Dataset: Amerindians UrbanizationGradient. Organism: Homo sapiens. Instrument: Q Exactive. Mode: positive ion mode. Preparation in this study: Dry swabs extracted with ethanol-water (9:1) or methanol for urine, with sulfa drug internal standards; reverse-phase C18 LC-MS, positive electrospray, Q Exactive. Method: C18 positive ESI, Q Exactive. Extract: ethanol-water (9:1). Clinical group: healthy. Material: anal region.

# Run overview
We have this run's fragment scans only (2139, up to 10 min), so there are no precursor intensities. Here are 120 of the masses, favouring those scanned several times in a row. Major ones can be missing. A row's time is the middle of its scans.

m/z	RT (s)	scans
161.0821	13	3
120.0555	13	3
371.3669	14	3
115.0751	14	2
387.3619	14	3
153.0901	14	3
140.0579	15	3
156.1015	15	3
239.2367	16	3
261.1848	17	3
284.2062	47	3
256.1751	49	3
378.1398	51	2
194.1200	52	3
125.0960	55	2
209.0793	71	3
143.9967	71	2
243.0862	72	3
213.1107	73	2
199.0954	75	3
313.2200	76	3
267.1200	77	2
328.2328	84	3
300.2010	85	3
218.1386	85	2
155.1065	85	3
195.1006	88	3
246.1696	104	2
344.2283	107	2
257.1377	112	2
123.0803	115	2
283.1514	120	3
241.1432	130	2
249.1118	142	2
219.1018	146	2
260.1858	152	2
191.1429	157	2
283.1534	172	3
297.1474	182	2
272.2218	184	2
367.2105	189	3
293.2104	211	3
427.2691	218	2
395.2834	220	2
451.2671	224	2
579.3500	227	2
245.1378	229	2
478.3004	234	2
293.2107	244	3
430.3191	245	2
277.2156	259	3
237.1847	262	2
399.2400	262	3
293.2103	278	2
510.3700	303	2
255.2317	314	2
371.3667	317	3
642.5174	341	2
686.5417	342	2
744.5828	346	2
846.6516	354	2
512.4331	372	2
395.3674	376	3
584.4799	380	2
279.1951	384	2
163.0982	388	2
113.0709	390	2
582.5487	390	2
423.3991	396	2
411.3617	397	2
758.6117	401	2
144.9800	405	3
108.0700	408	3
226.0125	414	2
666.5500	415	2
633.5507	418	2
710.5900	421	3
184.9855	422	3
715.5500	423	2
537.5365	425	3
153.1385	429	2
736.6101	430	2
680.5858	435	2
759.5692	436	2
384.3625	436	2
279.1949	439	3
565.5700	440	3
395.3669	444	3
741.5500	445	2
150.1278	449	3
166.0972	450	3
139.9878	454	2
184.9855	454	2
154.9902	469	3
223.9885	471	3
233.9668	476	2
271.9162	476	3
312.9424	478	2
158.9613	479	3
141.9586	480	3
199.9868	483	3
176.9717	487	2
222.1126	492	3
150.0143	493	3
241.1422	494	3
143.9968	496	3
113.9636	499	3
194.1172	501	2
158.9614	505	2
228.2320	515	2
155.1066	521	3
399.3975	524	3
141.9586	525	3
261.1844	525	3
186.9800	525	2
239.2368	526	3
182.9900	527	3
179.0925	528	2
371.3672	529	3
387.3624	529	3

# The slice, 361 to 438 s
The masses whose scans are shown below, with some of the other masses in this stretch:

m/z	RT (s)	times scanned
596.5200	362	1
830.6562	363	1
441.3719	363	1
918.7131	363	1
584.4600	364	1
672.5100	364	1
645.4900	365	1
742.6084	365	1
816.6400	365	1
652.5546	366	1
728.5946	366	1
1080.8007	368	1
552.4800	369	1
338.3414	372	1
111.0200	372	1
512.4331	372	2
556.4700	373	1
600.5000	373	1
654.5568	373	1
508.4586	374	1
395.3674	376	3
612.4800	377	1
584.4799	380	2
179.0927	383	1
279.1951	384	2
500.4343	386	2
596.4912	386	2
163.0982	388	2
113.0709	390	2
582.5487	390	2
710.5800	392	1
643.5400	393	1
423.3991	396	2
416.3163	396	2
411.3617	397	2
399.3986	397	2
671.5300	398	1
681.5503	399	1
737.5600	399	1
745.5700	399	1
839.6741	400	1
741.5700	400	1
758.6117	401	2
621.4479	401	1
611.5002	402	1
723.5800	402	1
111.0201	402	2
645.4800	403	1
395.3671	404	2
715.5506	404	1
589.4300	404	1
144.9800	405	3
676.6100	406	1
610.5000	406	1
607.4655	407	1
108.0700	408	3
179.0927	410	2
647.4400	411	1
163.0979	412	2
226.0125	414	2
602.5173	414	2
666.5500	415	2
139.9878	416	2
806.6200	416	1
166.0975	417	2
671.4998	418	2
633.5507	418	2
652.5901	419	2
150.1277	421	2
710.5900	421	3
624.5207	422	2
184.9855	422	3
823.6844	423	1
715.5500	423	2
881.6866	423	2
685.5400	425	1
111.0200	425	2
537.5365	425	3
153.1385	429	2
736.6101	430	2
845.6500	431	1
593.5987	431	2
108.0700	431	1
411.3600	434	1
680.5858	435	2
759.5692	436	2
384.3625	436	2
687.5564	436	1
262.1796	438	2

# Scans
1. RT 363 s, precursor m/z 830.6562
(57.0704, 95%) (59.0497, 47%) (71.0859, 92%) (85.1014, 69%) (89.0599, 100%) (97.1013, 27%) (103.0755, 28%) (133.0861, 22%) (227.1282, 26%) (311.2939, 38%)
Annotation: Best ion formula, uncertain: C43H92NO13+.
Peak formulas, by exact mass:
- 311.2939 C20H39O2+
- 227.1282 C12H19O4+
- 103.0755 C5H11O2+
- 97.1013 C7H13+
- 89.0599 C4H9O2+
- 85.1014 C6H13+
- 71.0859 C5H11+
- 59.0497 C3H7O+
- 57.0704 C4H9+
Candidates for C43H88O13 [M+NH4]+, with the chance of each:
- CCCCCCCCCCCCCOCC(C)OCC(C)OCC(C)OCC(C)OCC(C)OCC(C)OCCOCCOCCOCCOCCOCCO, p=11%
- CCCCCCCCCCCCCCOCC(C)OCC(C)OCC(C)OCC(C)OCC(C)OCCOCCOCCOCCOCCOCCOCCO (in silico), p=3%
- not listed, p=86%

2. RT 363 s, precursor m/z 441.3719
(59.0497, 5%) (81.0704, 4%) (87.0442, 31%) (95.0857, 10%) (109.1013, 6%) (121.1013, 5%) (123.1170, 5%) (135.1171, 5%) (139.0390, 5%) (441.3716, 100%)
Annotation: Ion C30H49O2+, likely [M+H]+ of C30H48O2; structure open. Likely class: Prenol lipids.
Peak formulas, by exact mass:
- 441.3716 precursor
- 135.1171 C10H15+
- 123.1170 C9H15+
- 109.1013 C8H13+
- 95.0857 C7H11+
- 87.0442 C4H7O2+
- 81.0704 C6H9+
- 59.0497 C3H7O+
Candidates for C30H48O2 [M+H]+, with the chance of each:
- 11-oxo-beta-amyrin, CC1(C)CCC2(C)CCC3(C)C(=CC(=O)C4C5(C)CCC(O)C(C)(C)C5CCC43C)C2C1, p=28%
- 11-oxo-alpha-amyrin, CC1CCC2(C)CCC3(C)C(=CC(=O)C4C5(C)CCC(O)C(C)(C)C5CCC43C)C2C1C, p=17%
- not listed, p=55%

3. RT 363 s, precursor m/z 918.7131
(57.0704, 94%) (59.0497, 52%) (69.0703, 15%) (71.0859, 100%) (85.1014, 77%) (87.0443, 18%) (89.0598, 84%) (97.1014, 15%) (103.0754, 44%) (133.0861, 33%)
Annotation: Small ions: 103.0754 C5H11O2+, 97.1014 C7H13+, 89.0598 C4H9O2+, 87.0443 C4H7O2+, 85.1014 C6H13+, 71.0859 C5H11+, 69.0703 C5H9+, 59.0497 C3H7O+, 57.0704 C4H9+. Possible markers: 89.0598 (polyethylene glycol unit).

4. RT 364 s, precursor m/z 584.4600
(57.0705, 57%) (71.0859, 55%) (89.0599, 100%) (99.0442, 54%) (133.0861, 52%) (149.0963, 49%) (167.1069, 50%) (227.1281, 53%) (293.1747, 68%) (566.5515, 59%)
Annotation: Small ions: 149.0963 C10H13O+, 99.0442 C5H7O2+, 89.0599 C4H9O2+, 71.0859 C5H11+, 57.0705 C4H9+. Possible markers: 89.0599 (polyethylene glycol unit).

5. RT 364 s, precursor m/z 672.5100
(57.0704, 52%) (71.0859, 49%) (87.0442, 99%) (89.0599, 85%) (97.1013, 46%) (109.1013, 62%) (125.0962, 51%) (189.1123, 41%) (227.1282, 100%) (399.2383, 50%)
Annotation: Small ions: 109.1013 C8H13+, 97.1013 C7H13+, 89.0599 C4H9O2+, 87.0442 C4H7O2+, 71.0859 C5H11+, 57.0704 C4H9+. Possible markers: 89.0599 (polyethylene glycol unit).

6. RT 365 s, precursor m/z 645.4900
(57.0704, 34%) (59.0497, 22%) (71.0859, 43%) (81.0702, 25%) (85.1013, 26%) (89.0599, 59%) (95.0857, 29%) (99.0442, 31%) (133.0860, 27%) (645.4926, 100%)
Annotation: Ion C34H70NaO9+, likely [M+Na]+ of C34H70O9; structure open. Another ion of the same compound would help confirm this.
Peak formulas, by exact mass:
- 645.4926 precursor
- 99.0442 C5H7O2+
- 95.0857 C7H11+
- 85.1013 C6H13+
- 81.0702 C6H9+
- 71.0859 C5H11+
- 59.0497 C3H7O+
- 57.0704 C4H9+

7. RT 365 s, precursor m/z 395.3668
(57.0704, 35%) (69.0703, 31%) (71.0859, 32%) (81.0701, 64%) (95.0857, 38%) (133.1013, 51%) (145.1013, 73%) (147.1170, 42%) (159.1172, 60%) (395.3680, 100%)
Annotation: Ion C29H47+, likely [M+H-2H2O]+ of C29H50O2; structure open.
Peak formulas, by exact mass:
- 395.3680 precursor
- 159.1172 C12H15+
- 147.1170 C11H15+
- 145.1013 C11H13+
- 95.0857 C7H11+
- 81.0701 C6H9+
- 71.0859 C5H11+
- 69.0703 C5H9+
- 57.0704 C4H9+

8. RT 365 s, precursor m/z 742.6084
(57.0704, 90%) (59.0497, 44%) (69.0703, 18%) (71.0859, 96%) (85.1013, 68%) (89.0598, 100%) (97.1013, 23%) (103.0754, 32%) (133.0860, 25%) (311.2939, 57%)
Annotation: [M+NH4]+ of C39H80O11; a weak lead is CCCCCCCCCCCCCOCC(C)OCC(C)OCC(C)OCC(C)OCC(C)OCC(C)OCCOCCOCCOCCO or something close to it.
Peak formulas, by exact mass:
- 311.2939 C20H39O2+
- 103.0754 C5H11O2+
- 97.1013 C7H13+
- 85.1013 C6H13+
- 71.0859 C5H11+
- 69.0703 C5H9+
- 59.0497 C3H7O+
- 57.0704 C4H9+
Candidates for C39H80O11 [M+NH4]+, with the chance of each:
- CCCCCCCCCCCCCOCC(C)OCC(C)OCC(C)OCC(C)OCC(C)OCC(C)OCCOCCOCCOCCO, p=23%
- CCCCCCCCCCCCCCCOCC(C)OCC(C)OCC(C)OCC(C)OCCOCCOCCOCCOCCOCCO, p=7%
- CCCCCCCCCCCCCCOCC(C)OCC(C)OCC(C)OCC(C)OCC(C)OCCOCCOCCOCCOCCO, p=4%
- not listed, p=66%

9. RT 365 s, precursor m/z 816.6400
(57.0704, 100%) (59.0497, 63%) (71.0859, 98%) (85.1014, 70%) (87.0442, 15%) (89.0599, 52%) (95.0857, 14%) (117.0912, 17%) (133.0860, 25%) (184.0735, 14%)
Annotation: Ion C42H90NO13+, likely [M+NH4]+ of C42H86O13; structure open. Likely class: Organooxygen compounds.
Peak formulas, by exact mass:
- 117.0912 C6H13O2+
- 95.0857 C7H11+
- 89.0599 C4H9O2+
- 87.0442 C4H7O2+
- 85.1014 C6H13+
- 71.0859 C5H11+
- 59.0497 C3H7O+
- 57.0704 C4H9+
Candidates for C42H86O13 [M+NH4]+, with the chance of each:
- CCCCCCCCCCCCOCC(C)OCC(C)OCC(C)OCC(C)OCC(C)OCC(C)OCCOCCOCCOCCOCCOCCO, p=16%
- CCCCCCCCCCCCCOCC(C)OCC(C)OCC(C)OCC(C)OCC(C)OCCOCCOCCOCCOCCOCCOCCO (in silico), p=6%
- not listed, p=78%

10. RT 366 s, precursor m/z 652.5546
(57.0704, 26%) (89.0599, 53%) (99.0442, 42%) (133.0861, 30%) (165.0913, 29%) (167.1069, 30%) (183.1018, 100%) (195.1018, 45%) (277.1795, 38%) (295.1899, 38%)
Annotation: Best ion formula, uncertain: C39H74NO6+.
Peak formulas, by exact mass:
- 295.1899 C17H27O4+
- 277.1795 C17H25O3+
- 195.1018 C11H15O3+
- 183.1018 C10H15O3+
- 167.1069 C10H15O2+
- 165.0913 C10H13O2+
- 99.0442 C5H7O2+
- 57.0704 C4H9+

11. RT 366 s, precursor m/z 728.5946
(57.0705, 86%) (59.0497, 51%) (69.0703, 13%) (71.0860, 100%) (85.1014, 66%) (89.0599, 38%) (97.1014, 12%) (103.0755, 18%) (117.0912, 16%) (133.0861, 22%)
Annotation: Small ions: 117.0912 C6H13O2+, 103.0755 C5H11O2+, 97.1014 C7H13+, 89.0599 C4H9O2+, 85.1014 C6H13+, 71.0860 C5H11+, 69.0703 C5H9+, 59.0497 C3H7O+, 57.0705 C4H9+. Possible markers: 89.0599 (polyethylene glycol unit).

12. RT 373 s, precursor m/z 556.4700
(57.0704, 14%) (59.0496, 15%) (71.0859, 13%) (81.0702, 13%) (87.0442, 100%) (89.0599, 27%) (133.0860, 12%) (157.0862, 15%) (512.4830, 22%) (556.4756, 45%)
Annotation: Small ions: 157.0862 C8H13O3+, 89.0599 C4H9O2+, 87.0442 C4H7O2+, 81.0702 C6H9+, 71.0859 C5H11+, 59.0496 C3H7O+, 57.0704 C4H9+. Possible markers: 89.0599 (polyethylene glycol unit).

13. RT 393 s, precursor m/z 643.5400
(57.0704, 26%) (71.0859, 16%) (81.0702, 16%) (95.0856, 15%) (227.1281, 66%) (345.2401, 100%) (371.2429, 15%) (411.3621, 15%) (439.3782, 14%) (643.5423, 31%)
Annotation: Small ions: 95.0856 C7H11+, 81.0702 C6H9+, 71.0859 C5H11+, 57.0704 C4H9+.

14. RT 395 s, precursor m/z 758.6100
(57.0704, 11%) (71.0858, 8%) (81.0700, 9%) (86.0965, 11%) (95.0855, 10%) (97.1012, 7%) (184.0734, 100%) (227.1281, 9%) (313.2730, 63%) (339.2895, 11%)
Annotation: Small ions: 97.1012 C7H13+, 95.0855 C7H11+, 86.0965 C5H12N+, 81.0700 C6H9+, 71.0858 C5H11+, 57.0704 C4H9+. Tentative formulas, best first: C50H80NO4+, score 0.15.

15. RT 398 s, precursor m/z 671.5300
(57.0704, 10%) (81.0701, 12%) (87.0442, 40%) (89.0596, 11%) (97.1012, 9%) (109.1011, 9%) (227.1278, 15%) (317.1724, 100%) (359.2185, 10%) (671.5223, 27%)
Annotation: Small ions: 109.1011 C8H13+, 97.1012 C7H13+, 89.0596 C4H9O2+, 87.0442 C4H7O2+, 81.0701 C6H9+, 57.0704 C4H9+.

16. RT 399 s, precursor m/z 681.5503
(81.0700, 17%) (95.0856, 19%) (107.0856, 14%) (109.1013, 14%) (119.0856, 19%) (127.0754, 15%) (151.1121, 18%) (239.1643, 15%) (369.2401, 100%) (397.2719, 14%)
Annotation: Small ions: 151.1121 C10H15O+, 127.0754 C7H11O2+, 119.0856 C9H11+, 109.1013 C8H13+, 107.0856 C8H11+, 95.0856 C7H11+, 81.0700 C6H9+.

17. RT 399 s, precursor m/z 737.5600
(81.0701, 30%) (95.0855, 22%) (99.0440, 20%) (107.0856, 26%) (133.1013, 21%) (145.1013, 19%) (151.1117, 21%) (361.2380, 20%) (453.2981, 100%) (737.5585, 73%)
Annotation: Small ions: 151.1117 C10H15O+, 145.1013 C11H13+, 107.0856 C8H11+, 95.0855 C7H11+, 81.0701 C6H9+. Tentative formulas, best first: C42H78N2O6P+, score 0.10.

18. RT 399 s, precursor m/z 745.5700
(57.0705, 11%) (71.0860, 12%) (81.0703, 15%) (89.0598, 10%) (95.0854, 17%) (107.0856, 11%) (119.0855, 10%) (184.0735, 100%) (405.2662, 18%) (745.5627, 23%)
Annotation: Small ions: 119.0855 C9H11+, 107.0856 C8H11+, 95.0854 C7H11+, 89.0598 C4H9O2+, 81.0703 C6H9+, 71.0860 C5H11+, 57.0705 C4H9+.

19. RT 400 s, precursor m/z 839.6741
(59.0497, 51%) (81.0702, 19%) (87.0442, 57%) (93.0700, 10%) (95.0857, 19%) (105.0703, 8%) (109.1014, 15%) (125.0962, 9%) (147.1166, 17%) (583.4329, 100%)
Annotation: Small ions: 147.1166 C11H15+, 109.1014 C8H13+, 105.0703 C8H9+, 95.0857 C7H11+, 93.0700 C7H9+, 87.0442 C4H7O2+, 81.0702 C6H9+, 59.0497 C3H7O+.

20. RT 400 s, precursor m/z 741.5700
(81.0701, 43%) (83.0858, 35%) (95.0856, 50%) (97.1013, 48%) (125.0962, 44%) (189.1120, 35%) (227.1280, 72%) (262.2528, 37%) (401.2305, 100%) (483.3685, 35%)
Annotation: Small ions: 97.1013 C7H13+, 95.0856 C7H11+, 83.0858 C6H11+, 81.0701 C6H9+.

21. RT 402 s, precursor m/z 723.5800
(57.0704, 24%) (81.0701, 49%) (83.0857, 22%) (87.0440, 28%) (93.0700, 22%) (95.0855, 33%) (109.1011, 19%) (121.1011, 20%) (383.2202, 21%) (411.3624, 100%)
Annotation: Small ions: 109.1011 C8H13+, 95.0855 C7H11+, 93.0700 C7H9+, 87.0440 C4H7O2+, 83.0857 C6H11+, 81.0701 C6H9+, 57.0704 C4H9+. Tentative formulas, best first: C42H80N2O5P+, score 0.19.

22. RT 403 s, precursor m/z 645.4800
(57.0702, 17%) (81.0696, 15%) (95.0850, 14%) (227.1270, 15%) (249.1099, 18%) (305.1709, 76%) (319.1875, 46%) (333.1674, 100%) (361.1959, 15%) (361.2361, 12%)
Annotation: Best ion formula, uncertain: C36H66N2NaO6+. Another ion of the same compound would help confirm this.
Peak formulas, by exact mass:
- 333.1674 C17H26NaO5+
- 305.1709 C13H25N2O6+
- 249.1099 C12H18NaO4+
- 227.1270 C12H19O4+
- 95.0850 C7H11+
- 81.0696 C6H9+
- 57.0702 C4H9+

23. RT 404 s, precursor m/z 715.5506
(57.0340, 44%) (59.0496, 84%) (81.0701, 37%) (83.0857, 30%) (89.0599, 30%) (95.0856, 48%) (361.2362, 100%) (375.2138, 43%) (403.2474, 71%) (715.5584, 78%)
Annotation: Tentative formulas, best first: C44H75O7+, score 0.82. If right, neutral C44H74O7, [M+H]+. If C44H75O7+: assigned ions: 403.2474 C24H35O5+, 361.2362 C22H33O4+, 95.0856 C7H11+, 83.0857 C6H11+, 81.0701 C6H9+, 59.0496 C3H7O+, 57.0340 C3H5O+.

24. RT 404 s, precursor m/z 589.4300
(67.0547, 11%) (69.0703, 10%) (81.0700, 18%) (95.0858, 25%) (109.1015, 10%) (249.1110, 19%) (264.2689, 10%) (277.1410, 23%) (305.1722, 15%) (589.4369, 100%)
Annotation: Small ions: 109.1015 C8H13+, 95.0858 C7H11+, 81.0700 C6H9+, 69.0703 C5H9+, 67.0547 C5H7+.

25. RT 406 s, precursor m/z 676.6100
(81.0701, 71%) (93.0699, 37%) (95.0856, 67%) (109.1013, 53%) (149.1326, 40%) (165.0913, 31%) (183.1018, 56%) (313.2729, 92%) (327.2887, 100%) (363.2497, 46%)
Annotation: Small ions: 149.1326 C11H17+, 109.1013 C8H13+, 95.0856 C7H11+, 93.0699 C7H9+, 81.0701 C6H9+. Tentative formulas, best first: C39H82NO7+, score 0.23.

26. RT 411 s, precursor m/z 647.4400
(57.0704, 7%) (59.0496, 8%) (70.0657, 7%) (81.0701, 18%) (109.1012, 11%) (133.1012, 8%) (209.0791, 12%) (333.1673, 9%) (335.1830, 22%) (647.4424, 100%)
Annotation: Small ions: 109.1012 C8H13+, 81.0701 C6H9+, 70.0657 C4H8N+, 59.0496 C3H7O+, 57.0704 C4H9+. Possible markers: 70.0657 (proline immonium).

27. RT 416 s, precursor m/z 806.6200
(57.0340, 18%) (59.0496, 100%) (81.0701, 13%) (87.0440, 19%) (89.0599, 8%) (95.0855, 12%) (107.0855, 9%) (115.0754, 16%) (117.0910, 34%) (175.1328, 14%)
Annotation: Small ions: 117.0910 C6H13O2+, 115.0754 C6H11O2+, 107.0855 C8H11+, 95.0855 C7H11+, 89.0599 C4H9O2+, 87.0440 C4H7O2+, 81.0701 C6H9+, 59.0496 C3H7O+, 57.0340 C3H5O+.

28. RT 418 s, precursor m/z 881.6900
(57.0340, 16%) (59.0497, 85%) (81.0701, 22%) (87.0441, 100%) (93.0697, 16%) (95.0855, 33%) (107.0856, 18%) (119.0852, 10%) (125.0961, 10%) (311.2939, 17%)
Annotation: Small ions: 119.0852 C9H11+, 107.0856 C8H11+, 95.0855 C7H11+, 93.0697 C7H9+, 87.0441 C4H7O2+, 81.0701 C6H9+, 59.0497 C3H7O+, 57.0340 C3H5O+.

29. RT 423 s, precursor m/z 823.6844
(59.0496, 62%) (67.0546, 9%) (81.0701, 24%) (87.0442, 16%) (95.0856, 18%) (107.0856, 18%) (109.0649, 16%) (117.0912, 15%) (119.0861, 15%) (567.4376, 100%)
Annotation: Small ions: 119.0861 C9H11+, 117.0912 C6H13O2+, 109.0649 C7H9O+, 107.0856 C8H11+, 95.0856 C7H11+, 87.0442 C4H7O2+, 81.0701 C6H9+, 67.0546 C5H7+, 59.0496 C3H7O+.

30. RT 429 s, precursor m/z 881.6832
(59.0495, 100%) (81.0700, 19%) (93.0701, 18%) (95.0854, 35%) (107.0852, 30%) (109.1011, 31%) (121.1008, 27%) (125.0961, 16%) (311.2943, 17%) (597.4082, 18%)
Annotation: Small ions: 109.1011 C8H13+, 107.0852 C8H11+, 95.0854 C7H11+, 93.0701 C7H9+, 81.0700 C6H9+, 59.0495 C3H7O+.

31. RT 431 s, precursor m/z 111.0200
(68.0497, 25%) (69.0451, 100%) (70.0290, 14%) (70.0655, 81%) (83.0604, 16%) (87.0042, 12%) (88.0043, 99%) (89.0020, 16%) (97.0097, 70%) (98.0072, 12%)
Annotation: Unknown.

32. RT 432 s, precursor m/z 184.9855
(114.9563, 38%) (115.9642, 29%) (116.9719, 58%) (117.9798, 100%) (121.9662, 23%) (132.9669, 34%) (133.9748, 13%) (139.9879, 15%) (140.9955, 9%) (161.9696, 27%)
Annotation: Likely inorganic or metal-containing ion.

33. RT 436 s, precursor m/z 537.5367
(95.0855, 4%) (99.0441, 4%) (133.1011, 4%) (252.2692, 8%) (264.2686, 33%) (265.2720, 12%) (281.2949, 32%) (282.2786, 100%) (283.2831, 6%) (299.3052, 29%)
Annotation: Best ion formula, uncertain: C34H69N2O2+.
Peak formulas, by exact mass:
- 299.3052 C18H39N2O+
- 282.2786 C18H36NO+
- 281.2949 C18H37N2+
- 264.2686 C18H34N+
- 252.2692 C17H34N+
- 95.0855 C7H11+
Candidates for C34H68N2O2 [M+H]+, with the chance of each:
- N-[2-(hexadecanoylamino)ethyl]hexadecanamide, CCCCCCCCCCCCCCCC(=O)NCCNC(=O)CCCCCCCCCCCCCCC, p=26%
- N-(2-aminoethyl)-N-hexadecanoylhexadecanamide, CCCCCCCCCCCCCCCC(=O)N(CCN)C(=O)CCCCCCCCCCCCCCC, p=4%
- not listed, p=70%

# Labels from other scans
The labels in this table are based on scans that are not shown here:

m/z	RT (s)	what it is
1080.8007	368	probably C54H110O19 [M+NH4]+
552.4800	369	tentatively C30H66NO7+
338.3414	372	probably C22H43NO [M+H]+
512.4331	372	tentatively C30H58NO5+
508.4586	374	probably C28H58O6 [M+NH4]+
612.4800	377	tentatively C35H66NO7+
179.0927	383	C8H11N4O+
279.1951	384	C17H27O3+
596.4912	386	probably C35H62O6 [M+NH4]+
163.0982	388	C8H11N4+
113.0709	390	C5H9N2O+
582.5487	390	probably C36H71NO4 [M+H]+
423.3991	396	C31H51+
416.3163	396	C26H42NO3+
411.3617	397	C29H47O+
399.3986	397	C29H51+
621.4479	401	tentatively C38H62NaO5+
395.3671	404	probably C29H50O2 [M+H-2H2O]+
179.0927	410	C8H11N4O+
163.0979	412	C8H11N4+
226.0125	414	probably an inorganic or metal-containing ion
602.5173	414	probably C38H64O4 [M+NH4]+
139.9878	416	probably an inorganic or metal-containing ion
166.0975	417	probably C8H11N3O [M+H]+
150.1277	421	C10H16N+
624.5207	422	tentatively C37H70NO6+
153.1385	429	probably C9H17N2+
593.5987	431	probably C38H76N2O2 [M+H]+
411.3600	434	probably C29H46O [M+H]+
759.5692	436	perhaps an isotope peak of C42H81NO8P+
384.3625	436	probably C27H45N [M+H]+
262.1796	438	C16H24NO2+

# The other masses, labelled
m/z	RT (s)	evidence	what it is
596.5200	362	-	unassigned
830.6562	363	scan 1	tentatively C43H92NO13+
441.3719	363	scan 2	probably C30H48O2 [M+H]+
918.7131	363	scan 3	unassigned
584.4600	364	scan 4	unassigned
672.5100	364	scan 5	unassigned
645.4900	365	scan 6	probably C34H70O9 [M+Na]+
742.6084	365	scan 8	tentatively CCCCCCCCCCCCCOCC(C)OCC(C)OCC(C)OCC(C)OCC(C)OCC(C)OCCOCCOCCOCCO or an isomer, C39H80O11 [M+NH4]+, usually a lab contaminant
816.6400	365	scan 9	probably C42H86O13 [M+NH4]+
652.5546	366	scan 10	tentatively C39H74NO6+
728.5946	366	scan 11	unassigned
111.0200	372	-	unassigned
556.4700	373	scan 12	unassigned
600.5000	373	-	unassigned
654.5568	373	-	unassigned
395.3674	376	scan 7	probably C29H50O2 [M+H-2H2O]+
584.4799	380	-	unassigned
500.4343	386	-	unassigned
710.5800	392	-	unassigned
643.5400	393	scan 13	unassigned
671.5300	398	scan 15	unassigned
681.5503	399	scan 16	unassigned
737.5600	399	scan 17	unassigned
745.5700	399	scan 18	unassigned
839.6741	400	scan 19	unassigned
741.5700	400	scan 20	unassigned
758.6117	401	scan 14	unassigned
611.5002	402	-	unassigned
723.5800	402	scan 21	unassigned
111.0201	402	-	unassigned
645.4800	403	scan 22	tentatively C36H66N2NaO6+
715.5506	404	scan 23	unassigned
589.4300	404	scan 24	unassigned
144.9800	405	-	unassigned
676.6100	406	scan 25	unassigned
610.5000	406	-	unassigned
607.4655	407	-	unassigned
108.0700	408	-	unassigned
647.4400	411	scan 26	unassigned
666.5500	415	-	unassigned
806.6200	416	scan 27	unassigned
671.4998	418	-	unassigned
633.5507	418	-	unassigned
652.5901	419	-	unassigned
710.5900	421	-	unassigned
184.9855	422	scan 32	probably an inorganic or metal-containing ion
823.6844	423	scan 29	unassigned
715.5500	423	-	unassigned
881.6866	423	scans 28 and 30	unassigned
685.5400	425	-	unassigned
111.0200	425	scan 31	unassigned
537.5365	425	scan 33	tentatively C34H69N2O2+
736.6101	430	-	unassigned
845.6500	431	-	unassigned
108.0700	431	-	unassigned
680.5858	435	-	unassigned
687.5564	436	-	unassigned